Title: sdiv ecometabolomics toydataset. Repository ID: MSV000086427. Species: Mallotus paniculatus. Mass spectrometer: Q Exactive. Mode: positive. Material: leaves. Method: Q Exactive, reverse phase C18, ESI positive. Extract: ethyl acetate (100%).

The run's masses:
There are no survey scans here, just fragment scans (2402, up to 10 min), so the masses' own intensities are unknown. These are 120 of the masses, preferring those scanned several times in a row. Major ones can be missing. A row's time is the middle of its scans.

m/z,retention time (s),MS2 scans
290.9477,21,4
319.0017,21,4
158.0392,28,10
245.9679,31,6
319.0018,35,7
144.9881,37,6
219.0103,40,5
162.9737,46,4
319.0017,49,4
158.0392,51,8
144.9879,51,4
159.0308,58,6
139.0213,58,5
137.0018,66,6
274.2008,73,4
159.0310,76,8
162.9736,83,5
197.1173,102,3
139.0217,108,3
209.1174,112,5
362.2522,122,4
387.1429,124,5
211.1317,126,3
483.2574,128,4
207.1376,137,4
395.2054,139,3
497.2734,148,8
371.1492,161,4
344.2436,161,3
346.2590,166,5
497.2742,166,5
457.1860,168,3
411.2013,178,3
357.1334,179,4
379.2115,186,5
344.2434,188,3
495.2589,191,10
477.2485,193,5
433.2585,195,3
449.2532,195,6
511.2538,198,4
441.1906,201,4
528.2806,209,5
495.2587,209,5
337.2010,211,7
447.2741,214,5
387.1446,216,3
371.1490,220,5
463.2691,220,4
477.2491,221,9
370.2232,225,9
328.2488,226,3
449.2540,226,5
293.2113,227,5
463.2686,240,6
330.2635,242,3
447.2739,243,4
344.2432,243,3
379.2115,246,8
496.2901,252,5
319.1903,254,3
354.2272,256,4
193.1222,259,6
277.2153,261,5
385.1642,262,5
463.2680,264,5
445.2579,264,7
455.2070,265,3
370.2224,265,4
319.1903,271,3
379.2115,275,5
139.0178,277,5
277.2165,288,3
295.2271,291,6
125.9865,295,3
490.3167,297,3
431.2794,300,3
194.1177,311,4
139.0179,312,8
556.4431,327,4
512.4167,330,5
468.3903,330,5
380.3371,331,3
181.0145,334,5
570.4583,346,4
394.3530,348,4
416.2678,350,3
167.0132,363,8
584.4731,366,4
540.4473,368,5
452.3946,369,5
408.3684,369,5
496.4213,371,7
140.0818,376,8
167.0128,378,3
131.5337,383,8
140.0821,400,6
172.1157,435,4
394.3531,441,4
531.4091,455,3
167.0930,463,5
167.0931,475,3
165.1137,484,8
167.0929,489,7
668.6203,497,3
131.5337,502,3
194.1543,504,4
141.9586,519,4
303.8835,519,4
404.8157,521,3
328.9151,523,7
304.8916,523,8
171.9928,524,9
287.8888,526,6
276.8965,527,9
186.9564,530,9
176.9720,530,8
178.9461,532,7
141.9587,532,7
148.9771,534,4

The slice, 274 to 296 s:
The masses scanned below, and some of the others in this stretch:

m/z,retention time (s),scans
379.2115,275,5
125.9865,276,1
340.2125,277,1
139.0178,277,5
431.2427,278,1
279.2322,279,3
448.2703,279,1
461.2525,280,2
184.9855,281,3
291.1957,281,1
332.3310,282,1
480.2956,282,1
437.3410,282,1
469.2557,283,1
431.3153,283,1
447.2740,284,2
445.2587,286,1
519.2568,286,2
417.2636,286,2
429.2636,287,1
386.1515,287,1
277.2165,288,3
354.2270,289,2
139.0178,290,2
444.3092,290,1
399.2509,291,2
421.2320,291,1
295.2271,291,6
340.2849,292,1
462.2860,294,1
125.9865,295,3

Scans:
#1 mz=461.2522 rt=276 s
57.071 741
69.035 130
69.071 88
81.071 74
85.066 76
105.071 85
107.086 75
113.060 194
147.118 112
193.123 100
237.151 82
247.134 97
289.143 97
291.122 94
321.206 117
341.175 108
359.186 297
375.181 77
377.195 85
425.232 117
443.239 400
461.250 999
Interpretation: Losses from the precursor: 2 H2O to 425.232. By mass alone: 147.118 C11H15+, 107.086 C8H11+, 105.071 C8H9+, 85.066 C5H9O+, 81.071 C6H9+, 69.071 C5H9+, 69.035 C4H5O+, 57.071 C4H9+.

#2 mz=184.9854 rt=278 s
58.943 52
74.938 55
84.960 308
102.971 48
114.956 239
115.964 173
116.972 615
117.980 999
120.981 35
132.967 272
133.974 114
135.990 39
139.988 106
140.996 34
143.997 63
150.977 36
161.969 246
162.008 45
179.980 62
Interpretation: Likely inorganic or metal-containing ion. Confidence 0.80.

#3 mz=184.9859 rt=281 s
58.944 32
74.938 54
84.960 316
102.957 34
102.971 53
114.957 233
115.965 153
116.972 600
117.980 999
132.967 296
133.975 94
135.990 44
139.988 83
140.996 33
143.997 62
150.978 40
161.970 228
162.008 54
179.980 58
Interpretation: Likely inorganic or metal-containing ion. Confidence 0.80.

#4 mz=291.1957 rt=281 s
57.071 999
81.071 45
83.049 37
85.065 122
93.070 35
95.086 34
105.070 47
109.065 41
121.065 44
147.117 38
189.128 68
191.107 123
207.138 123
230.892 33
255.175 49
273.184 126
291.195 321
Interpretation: Ion formula C18H27O3+; adduct and structure open. Confidence 0.99.
Peaks: m/z 57.071 C4H9+; m/z 81.071 C6H9+; m/z 85.065 C5H9O+; m/z 105.070 C8H9+; m/z 109.065 C7H9O+; m/z 121.065 C8H9O+; m/z 189.128 C13H17O+; m/z 191.107 C12H15O2+; m/z 207.138 C13H19O2+; m/z 255.175 C18H23O+; m/z 291.195 C18H27O3+ (precursor)

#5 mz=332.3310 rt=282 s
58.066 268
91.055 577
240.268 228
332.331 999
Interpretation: [M]+ of C23H42N: Benzyl-dimethyl-tetradecylammonium, CCCCCCCCCCCCCC[N+](C)(C)Cc1ccccc1, or an isomer much like it. Confidence 0.97. Likely class: Benzene and substituted derivatives.
Peaks: m/z 58.066 C3H8N+; m/z 91.055 C7H7+; m/z 240.268 C16H34N+; m/z 332.331 C23H42N+ (precursor)

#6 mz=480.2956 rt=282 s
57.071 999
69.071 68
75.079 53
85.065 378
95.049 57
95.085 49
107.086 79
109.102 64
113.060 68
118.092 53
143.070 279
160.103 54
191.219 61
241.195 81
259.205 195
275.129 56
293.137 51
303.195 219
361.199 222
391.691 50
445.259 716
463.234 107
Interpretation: Tentative composition C26H42NO7+. Confidence 0.80.
Peaks: m/z 57.071 C4H9+; m/z 69.071 C5H9+; m/z 85.065 C5H9O+; m/z 95.049 C6H7O+; m/z 95.085 C7H11+; m/z 107.086 C8H11+; m/z 109.102 C8H13+; m/z 113.060 C6H9O2+; m/z 143.070 C7H11O3+; m/z 241.195 C18H25+; m/z 259.205 C18H27O+; m/z 275.129 C16H19O4+; m/z 303.195 C19H27O3+; m/z 445.259 C26H37O6+

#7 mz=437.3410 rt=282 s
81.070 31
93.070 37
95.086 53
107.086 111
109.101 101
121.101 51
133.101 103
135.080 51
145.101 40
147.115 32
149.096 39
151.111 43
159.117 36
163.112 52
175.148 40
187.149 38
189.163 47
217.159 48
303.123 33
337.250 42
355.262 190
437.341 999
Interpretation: Ion formula C30H45O2+; adduct and structure open. Confidence 0.94. Likely class: Prenol lipids.
Peaks: m/z 81.070 C6H9+; m/z 93.070 C7H9+; m/z 95.086 C7H11+; m/z 107.086 C8H11+; m/z 109.101 C8H13+; m/z 121.101 C9H13+; m/z 133.101 C10H13+; m/z 135.080 C9H11O+; m/z 145.101 C11H13+; m/z 149.096 C10H13O+; m/z 159.117 C12H15+; m/z 163.112 C11H15O+; m/z 175.148 C13H19+; m/z 187.149 C14H19+; m/z 189.163 C14H21+; m/z 217.159 C15H21O+; m/z 437.341 C30H45O2+ (precursor)

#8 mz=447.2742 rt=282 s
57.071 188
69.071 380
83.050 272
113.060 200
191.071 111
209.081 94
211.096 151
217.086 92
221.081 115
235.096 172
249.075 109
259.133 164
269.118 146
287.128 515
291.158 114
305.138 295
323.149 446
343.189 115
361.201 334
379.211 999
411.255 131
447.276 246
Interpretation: C26H39O6+; most likely C26H38O6 as [M+H]+. No structure assigned. Confidence 0.85.
Peaks: m/z 57.071 C4H9+; m/z 69.071 C5H9+; m/z 83.050 C5H7O+; m/z 113.060 C6H9O2+; m/z 191.071 C11H11O3+; m/z 209.081 C11H13O4+; m/z 211.096 C11H15O4+; m/z 217.086 C13H13O3+; m/z 221.081 C12H13O4+; m/z 235.096 C13H15O4+; m/z 249.075 C13H13O5+; m/z 259.133 C16H19O3+; m/z 287.128 C17H19O4+; m/z 291.158 C17H23O4+; m/z 305.138 C17H21O5+; m/z 323.149 C17H23O6+; m/z 343.189 C21H27O4+; m/z 361.201 C21H29O5+; m/z 379.211 C21H31O6+; m/z 411.255 C26H35O4+; m/z 447.276 C26H39O6+ (precursor)

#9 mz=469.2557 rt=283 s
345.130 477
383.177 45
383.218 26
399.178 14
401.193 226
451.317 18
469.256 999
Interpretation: Appears at about the same time as scan 8, and the two masses fit one molecule, C26H38O6, as [M+H]+ there and [M+Na]+ here. So this ion is probably C26H38NaO6+.
Peaks: m/z 345.130 C17H22NaO6+; m/z 401.193 C21H30NaO6+; m/z 469.256 C26H38NaO6+ (precursor)

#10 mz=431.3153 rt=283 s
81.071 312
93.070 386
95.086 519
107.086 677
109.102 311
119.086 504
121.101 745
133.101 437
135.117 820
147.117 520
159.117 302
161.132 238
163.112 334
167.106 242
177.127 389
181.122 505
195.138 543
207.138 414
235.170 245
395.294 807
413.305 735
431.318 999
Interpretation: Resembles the [M+H-H2O]+ spectrum of ChenoDeoxyCholic acid (CC(CCC(=O)O)C1CCC2C3C(O)CC4CC(O)CCC4(C)C3CCC12C, m/z 375.2894); the precursor differs by +C3H4O. That gives C27H43O4+. The scaffold is a hypothesis.
Peaks: m/z 81.071 C6H9+; m/z 93.070 C7H9+; m/z 95.086 C7H11+; m/z 107.086 C8H11+; m/z 109.102 C8H13+; m/z 119.086 C9H11+; m/z 121.101 C9H13+; m/z 133.101 C10H13+; m/z 135.117 C10H15+; m/z 147.117 C11H15+; m/z 159.117 C12H15+; m/z 161.132 C12H17+; m/z 163.112 C11H15O+; m/z 177.127 C12H17O+; m/z 181.122 C11H17O2+; m/z 195.138 C12H19O2+; m/z 207.138 C13H19O2+; m/z 395.294 C27H39O2+; m/z 413.305 C27H41O3+; m/z 431.318 C27H43O4+ (precursor)

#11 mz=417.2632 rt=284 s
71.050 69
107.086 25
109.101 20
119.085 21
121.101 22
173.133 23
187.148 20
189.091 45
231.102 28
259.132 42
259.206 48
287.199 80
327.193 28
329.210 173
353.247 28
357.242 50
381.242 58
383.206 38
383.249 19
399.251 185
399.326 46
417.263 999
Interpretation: Tentative composition C25H37O5+. Confidence 0.75.
Ranked candidates for C25H36O5 [M+H]+: manoalide, CC(=CCCC1=CCC(C2=CC(=O)OC2O)OC1O)CCC1=C(C)CCCC1(C)C 14%; CC(C)=CCC12CC3C(CC(C(C)(C)O)C3(C)C)(C1=O)C(O)=C(C(=O)C(C)C)C2=O 4%; Colupox b, CC(C)=CCC12CC(C(C)C)OC1=C(CC1OC1(C)C)C(O)=C(C(=O)C(C)C)C2=O 3%; none of these 79%
Peaks: m/z 71.050 C4H7O+; m/z 107.086 C8H11+; m/z 109.101 C8H13+; m/z 119.085 C9H11+; m/z 121.101 C9H13+; m/z 173.133 C13H17+; m/z 187.148 C14H19+; m/z 189.091 C12H13O2+; m/z 231.102 C14H15O3+; m/z 259.132 C16H19O3+; m/z 259.206 C18H27O+; m/z 329.210 C21H29O3+; m/z 353.247 C24H33O2+; m/z 357.242 C23H33O3+; m/z 381.242 C25H33O3+; m/z 417.263 C25H37O5+ (precursor)

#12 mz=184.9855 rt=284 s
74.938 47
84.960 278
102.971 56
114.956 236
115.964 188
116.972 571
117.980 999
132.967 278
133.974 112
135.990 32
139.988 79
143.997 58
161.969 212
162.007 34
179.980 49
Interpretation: Likely inorganic or metal-containing ion. Confidence 0.80.

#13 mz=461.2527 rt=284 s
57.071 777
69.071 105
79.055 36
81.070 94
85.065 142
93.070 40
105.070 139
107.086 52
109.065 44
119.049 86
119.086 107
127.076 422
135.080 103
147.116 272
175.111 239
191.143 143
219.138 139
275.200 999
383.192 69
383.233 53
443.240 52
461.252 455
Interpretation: Tentative composition C26H37O7+. Confidence 0.65.
Peaks: m/z 57.071 C4H9+; m/z 69.071 C5H9+; m/z 81.070 C6H9+; m/z 85.065 C5H9O+; m/z 93.070 C7H9+; m/z 105.070 C8H9+; m/z 107.086 C8H11+; m/z 109.065 C7H9O+; m/z 119.049 C8H7O+; m/z 119.086 C9H11+; m/z 127.076 C7H11O2+; m/z 135.080 C9H11O+; m/z 147.116 C11H15+; m/z 175.111 C12H15O+; m/z 191.143 C13H19O+; m/z 219.138 C14H19O2+; m/z 275.200 C18H27O2+; m/z 461.252 C26H37O7+ (precursor)

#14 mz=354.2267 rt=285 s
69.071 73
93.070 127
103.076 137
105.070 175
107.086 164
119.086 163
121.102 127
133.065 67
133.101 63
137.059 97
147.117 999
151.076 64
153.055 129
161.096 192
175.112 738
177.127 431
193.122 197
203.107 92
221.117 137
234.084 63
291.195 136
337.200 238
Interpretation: C19H32NO5+; most likely C19H28O5 as [M+NH4]+. No structure assigned. Confidence 0.98.
Peaks: m/z 69.071 C5H9+; m/z 93.070 C7H9+; m/z 103.076 C5H11O2+; m/z 105.070 C8H9+; m/z 107.086 C8H11+; m/z 119.086 C9H11+; m/z 121.102 C9H13+; m/z 133.065 C9H9O+; m/z 133.101 C10H13+; m/z 137.059 C8H9O2+; m/z 147.117 C11H15+; m/z 151.076 C9H11O2+; m/z 153.055 C8H9O3+; m/z 161.096 C11H13O+; m/z 175.112 C12H15O+; m/z 177.127 C12H17O+; m/z 193.122 C12H17O2+; m/z 221.117 C13H17O3+; m/z 291.195 C18H27O3+; m/z 337.200 C19H29O5+

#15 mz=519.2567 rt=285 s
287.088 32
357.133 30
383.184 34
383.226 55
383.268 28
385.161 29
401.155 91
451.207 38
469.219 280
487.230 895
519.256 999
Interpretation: Tentative composition C26H40NaO9+. Confidence 0.75.
Peaks: m/z 487.230 C25H36NaO8+; m/z 519.256 C26H40NaO9+ (precursor)

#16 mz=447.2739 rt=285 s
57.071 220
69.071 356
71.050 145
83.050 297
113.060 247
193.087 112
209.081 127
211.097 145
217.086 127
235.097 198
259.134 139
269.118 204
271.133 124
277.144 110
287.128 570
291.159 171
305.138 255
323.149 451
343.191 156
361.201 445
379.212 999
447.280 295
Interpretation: C26H39O6+; most likely C26H38O6 as [M+H]+. No structure assigned. Confidence 0.85.
Peaks: m/z 57.071 C4H9+; m/z 69.071 C5H9+; m/z 71.050 C4H7O+; m/z 83.050 C5H7O+; m/z 113.060 C6H9O2+; m/z 193.087 C11H13O3+; m/z 209.081 C11H13O4+; m/z 211.097 C11H15O4+; m/z 217.086 C13H13O3+; m/z 235.097 C13H15O4+; m/z 259.134 C16H19O3+; m/z 271.133 C17H19O3+; m/z 277.144 C16H21O4+; m/z 287.128 C17H19O4+; m/z 291.159 C17H23O4+; m/z 305.138 C17H21O5+; m/z 323.149 C17H23O6+; m/z 343.191 C21H27O4+; m/z 361.201 C21H29O5+; m/z 379.212 C21H31O6+; m/z 447.280 C26H39O6+ (precursor)

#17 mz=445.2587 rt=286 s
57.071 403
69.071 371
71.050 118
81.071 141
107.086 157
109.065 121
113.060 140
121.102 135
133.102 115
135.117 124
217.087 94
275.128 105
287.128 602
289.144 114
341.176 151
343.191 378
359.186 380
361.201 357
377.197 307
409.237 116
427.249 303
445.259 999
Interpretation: Tentative composition C26H37O6+. Confidence 0.82.
Peaks: m/z 57.071 C4H9+; m/z 69.071 C5H9+; m/z 71.050 C4H7O+; m/z 81.071 C6H9+; m/z 107.086 C8H11+; m/z 109.065 C7H9O+; m/z 113.060 C6H9O2+; m/z 121.102 C9H13+; m/z 133.102 C10H13+; m/z 135.117 C10H15+; m/z 217.087 C13H13O3+; m/z 275.128 C16H19O4+; m/z 287.128 C17H19O4+; m/z 289.144 C17H21O4+; m/z 341.176 C21H25O4+; m/z 343.191 C21H27O4+; m/z 359.186 C21H27O5+; m/z 361.201 C21H29O5+; m/z 377.197 C21H29O6+; m/z 409.237 C26H33O4+; m/z 427.249 C26H35O5+; m/z 445.259 C26H37O6+ (precursor)

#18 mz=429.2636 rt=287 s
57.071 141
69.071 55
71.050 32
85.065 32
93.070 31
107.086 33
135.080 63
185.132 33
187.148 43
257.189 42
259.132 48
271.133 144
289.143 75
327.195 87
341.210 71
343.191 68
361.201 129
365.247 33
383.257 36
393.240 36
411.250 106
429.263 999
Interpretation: Elutes with scan 8, and the two masses fit one molecule, C26H38O6, as [M+H]+ there and [M+H-H2O]+ here. The ion is then C26H37O5+.
Peaks: m/z 57.071 C4H9+; m/z 69.071 C5H9+; m/z 71.050 C4H7O+; m/z 85.065 C5H9O+; m/z 93.070 C7H9+; m/z 107.086 C8H11+; m/z 135.080 C9H11O+; m/z 185.132 C14H17+; m/z 187.148 C14H19+; m/z 257.189 C18H25O+; m/z 259.132 C16H19O3+; m/z 271.133 C17H19O3+; m/z 289.143 C17H21O4+; m/z 327.195 C21H27O3+; m/z 341.210 C22H29O3+; m/z 343.191 C21H27O4+; m/z 361.201 C21H29O5+; m/z 365.247 C25H33O2+; m/z 383.257 C25H35O3+; m/z 429.263 C26H37O5+ (precursor)

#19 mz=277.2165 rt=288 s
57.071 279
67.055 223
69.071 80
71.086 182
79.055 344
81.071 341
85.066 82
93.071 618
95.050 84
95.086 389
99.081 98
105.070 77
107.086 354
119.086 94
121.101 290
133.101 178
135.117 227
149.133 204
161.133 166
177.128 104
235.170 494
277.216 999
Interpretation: Ion formula C18H29O2+; adduct and structure open. Confidence 1.00.
Peaks: m/z 57.071 C4H9+; m/z 67.055 C5H7+; m/z 69.071 C5H9+; m/z 71.086 C5H11+; m/z 79.055 C6H7+; m/z 81.071 C6H9+; m/z 85.066 C5H9O+; m/z 93.071 C7H9+; m/z 95.050 C6H7O+; m/z 95.086 C7H11+; m/z 99.081 C6H11O+; m/z 105.070 C8H9+; m/z 107.086 C8H11+; m/z 119.086 C9H11+; m/z 121.101 C9H13+; m/z 133.101 C10H13+; m/z 135.117 C10H15+; m/z 149.133 C11H17+; m/z 161.133 C12H17+; m/z 177.128 C12H17O+; m/z 235.170 C15H23O2+; m/z 277.216 C18H29O2+ (precursor)

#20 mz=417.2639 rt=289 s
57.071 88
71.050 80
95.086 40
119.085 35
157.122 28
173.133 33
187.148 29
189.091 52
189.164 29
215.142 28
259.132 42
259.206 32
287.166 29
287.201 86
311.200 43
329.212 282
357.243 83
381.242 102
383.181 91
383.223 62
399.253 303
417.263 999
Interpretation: Ion formula C25H37O5+; adduct and structure open. Confidence 0.98.
Peaks: m/z 57.071 C4H9+; m/z 71.050 C4H7O+; m/z 95.086 C7H11+; m/z 119.085 C9H11+; m/z 157.122 C9H17O2+; m/z 173.133 C13H17+; m/z 187.148 C14H19+; m/z 189.091 C12H13O2+; m/z 189.164 C14H21+; m/z 259.132 C16H19O3+; m/z 259.206 C18H27O+; m/z 287.166 C18H23O3+; m/z 287.201 C19H27O2+; m/z 311.200 C21H27O2+; m/z 329.212 C21H29O3+; m/z 357.243 C23H33O3+; m/z 381.242 C25H33O3+; m/z 383.223 C24H31O4+; m/z 399.253 C25H35O4+; m/z 417.263 C25H37O5+ (precursor)

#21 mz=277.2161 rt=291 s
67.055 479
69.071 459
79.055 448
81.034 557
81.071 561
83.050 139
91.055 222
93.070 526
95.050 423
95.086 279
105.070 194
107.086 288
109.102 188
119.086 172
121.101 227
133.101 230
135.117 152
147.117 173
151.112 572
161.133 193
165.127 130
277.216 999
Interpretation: Ion formula C18H29O2+; adduct and structure open. Confidence 1.00.
Peaks: m/z 67.055 C5H7+; m/z 69.071 C5H9+; m/z 79.055 C6H7+; m/z 81.034 C5H5O+; m/z 81.071 C6H9+; m/z 83.050 C5H7O+; m/z 91.055 C7H7+; m/z 93.070 C7H9+; m/z 95.050 C6H7O+; m/z 95.086 C7H11+; m/z 105.070 C8H9+; m/z 107.086 C8H11+; m/z 109.102 C8H13+; m/z 119.086 C9H11+; m/z 121.101 C9H13+; m/z 133.101 C10H13+; m/z 135.117 C10H15+; m/z 147.117 C11H15+; m/z 151.112 C10H15O+; m/z 161.133 C12H17+; m/z 165.127 C11H17O+; m/z 277.216 C18H29O2+ (precursor)

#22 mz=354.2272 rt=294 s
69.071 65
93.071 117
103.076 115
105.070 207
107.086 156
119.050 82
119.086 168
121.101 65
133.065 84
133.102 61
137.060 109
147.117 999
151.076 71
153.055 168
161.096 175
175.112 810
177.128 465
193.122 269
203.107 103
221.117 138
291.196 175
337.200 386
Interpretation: C19H32NO5+; most likely C19H28O5 as [M+NH4]+. No structure assigned. Confidence 0.98.
Peaks: m/z 69.071 C5H9+; m/z 93.071 C7H9+; m/z 103.076 C5H11O2+; m/z 105.070 C8H9+; m/z 107.086 C8H11+; m/z 119.050 C8H7O+; m/z 119.086 C9H11+; m/z 121.101 C9H13+; m/z 133.065 C9H9O+; m/z 133.102 C10H13+; m/z 137.060 C8H9O2+; m/z 147.117 C11H15+; m/z 151.076 C9H11O2+; m/z 153.055 C8H9O3+; m/z 161.096 C11H13O+; m/z 175.112 C12H15O+; m/z 177.128 C12H17O+; m/z 193.122 C12H17O2+; m/z 221.117 C13H17O3+; m/z 291.196 C18H27O3+; m/z 337.200 C19H29O5+

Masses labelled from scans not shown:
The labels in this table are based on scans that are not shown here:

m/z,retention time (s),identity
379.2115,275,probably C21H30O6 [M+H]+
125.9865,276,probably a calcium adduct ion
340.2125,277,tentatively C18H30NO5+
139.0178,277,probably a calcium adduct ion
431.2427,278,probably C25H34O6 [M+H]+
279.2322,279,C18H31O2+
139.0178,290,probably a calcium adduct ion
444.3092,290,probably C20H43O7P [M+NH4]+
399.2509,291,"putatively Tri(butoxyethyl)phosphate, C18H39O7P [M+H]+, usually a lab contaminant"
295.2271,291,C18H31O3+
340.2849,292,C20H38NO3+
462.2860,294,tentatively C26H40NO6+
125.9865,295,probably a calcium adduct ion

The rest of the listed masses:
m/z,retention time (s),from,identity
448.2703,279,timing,probably [M+NH4]+ of the molecule that gives 431.2427 (C25H34O6)
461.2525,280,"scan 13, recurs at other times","tentatively C26H37O7+ (perhaps background, or a peak's tail)"
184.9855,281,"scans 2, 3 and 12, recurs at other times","probably an inorganic or metal-containing ion (perhaps background, or a peak's tail)"
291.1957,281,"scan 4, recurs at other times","C18H27O3+ (perhaps background, or a peak's tail)"
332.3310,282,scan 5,"Benzyl-dimethyl-tetradecylammonium or an isomer, C23H42N [M]+, usually a lab contaminant"
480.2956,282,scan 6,tentatively C26H42NO7+
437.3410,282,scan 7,C30H45O2+
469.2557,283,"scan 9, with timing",probably [M+Na]+ of the molecule that gives 447.2740 (C26H38O6)
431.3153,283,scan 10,C27H43O4+
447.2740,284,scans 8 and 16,probably C26H38O6 [M+H]+
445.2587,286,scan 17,tentatively C26H37O6+
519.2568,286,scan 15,tentatively C26H40NaO9+
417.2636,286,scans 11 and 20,tentatively C25H37O5+
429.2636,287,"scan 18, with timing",probably [M+H-H2O]+ of the molecule that gives 447.2740 (C26H38O6)
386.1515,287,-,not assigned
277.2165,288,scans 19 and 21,C18H29O2+
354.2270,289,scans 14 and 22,probably C19H28O5 [M+NH4]+
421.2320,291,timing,"probably [M+Na]+ of the molecule that gives 399.2509 (putatively Tri(butoxyethyl)phosphate), usually a lab contaminant"

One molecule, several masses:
- At 278 s, 2 masses probably come from one molecule, C25H34O6: 431.2427 [M+H]+ and 448.2703 [M+NH4]+.
- At 284 s, 3 masses probably come from one molecule, C26H38O6: 447.2740 [M+H]+, 469.2557 [M+Na]+ and 429.2636 [M+H-H2O]+.
- At 291 s, 2 masses probably come from one molecule, putatively Tri(butoxyethyl)phosphate (C18H39O7P), usually a lab contaminant: 399.2509 [M+H]+ and 421.2320 [M+Na]+.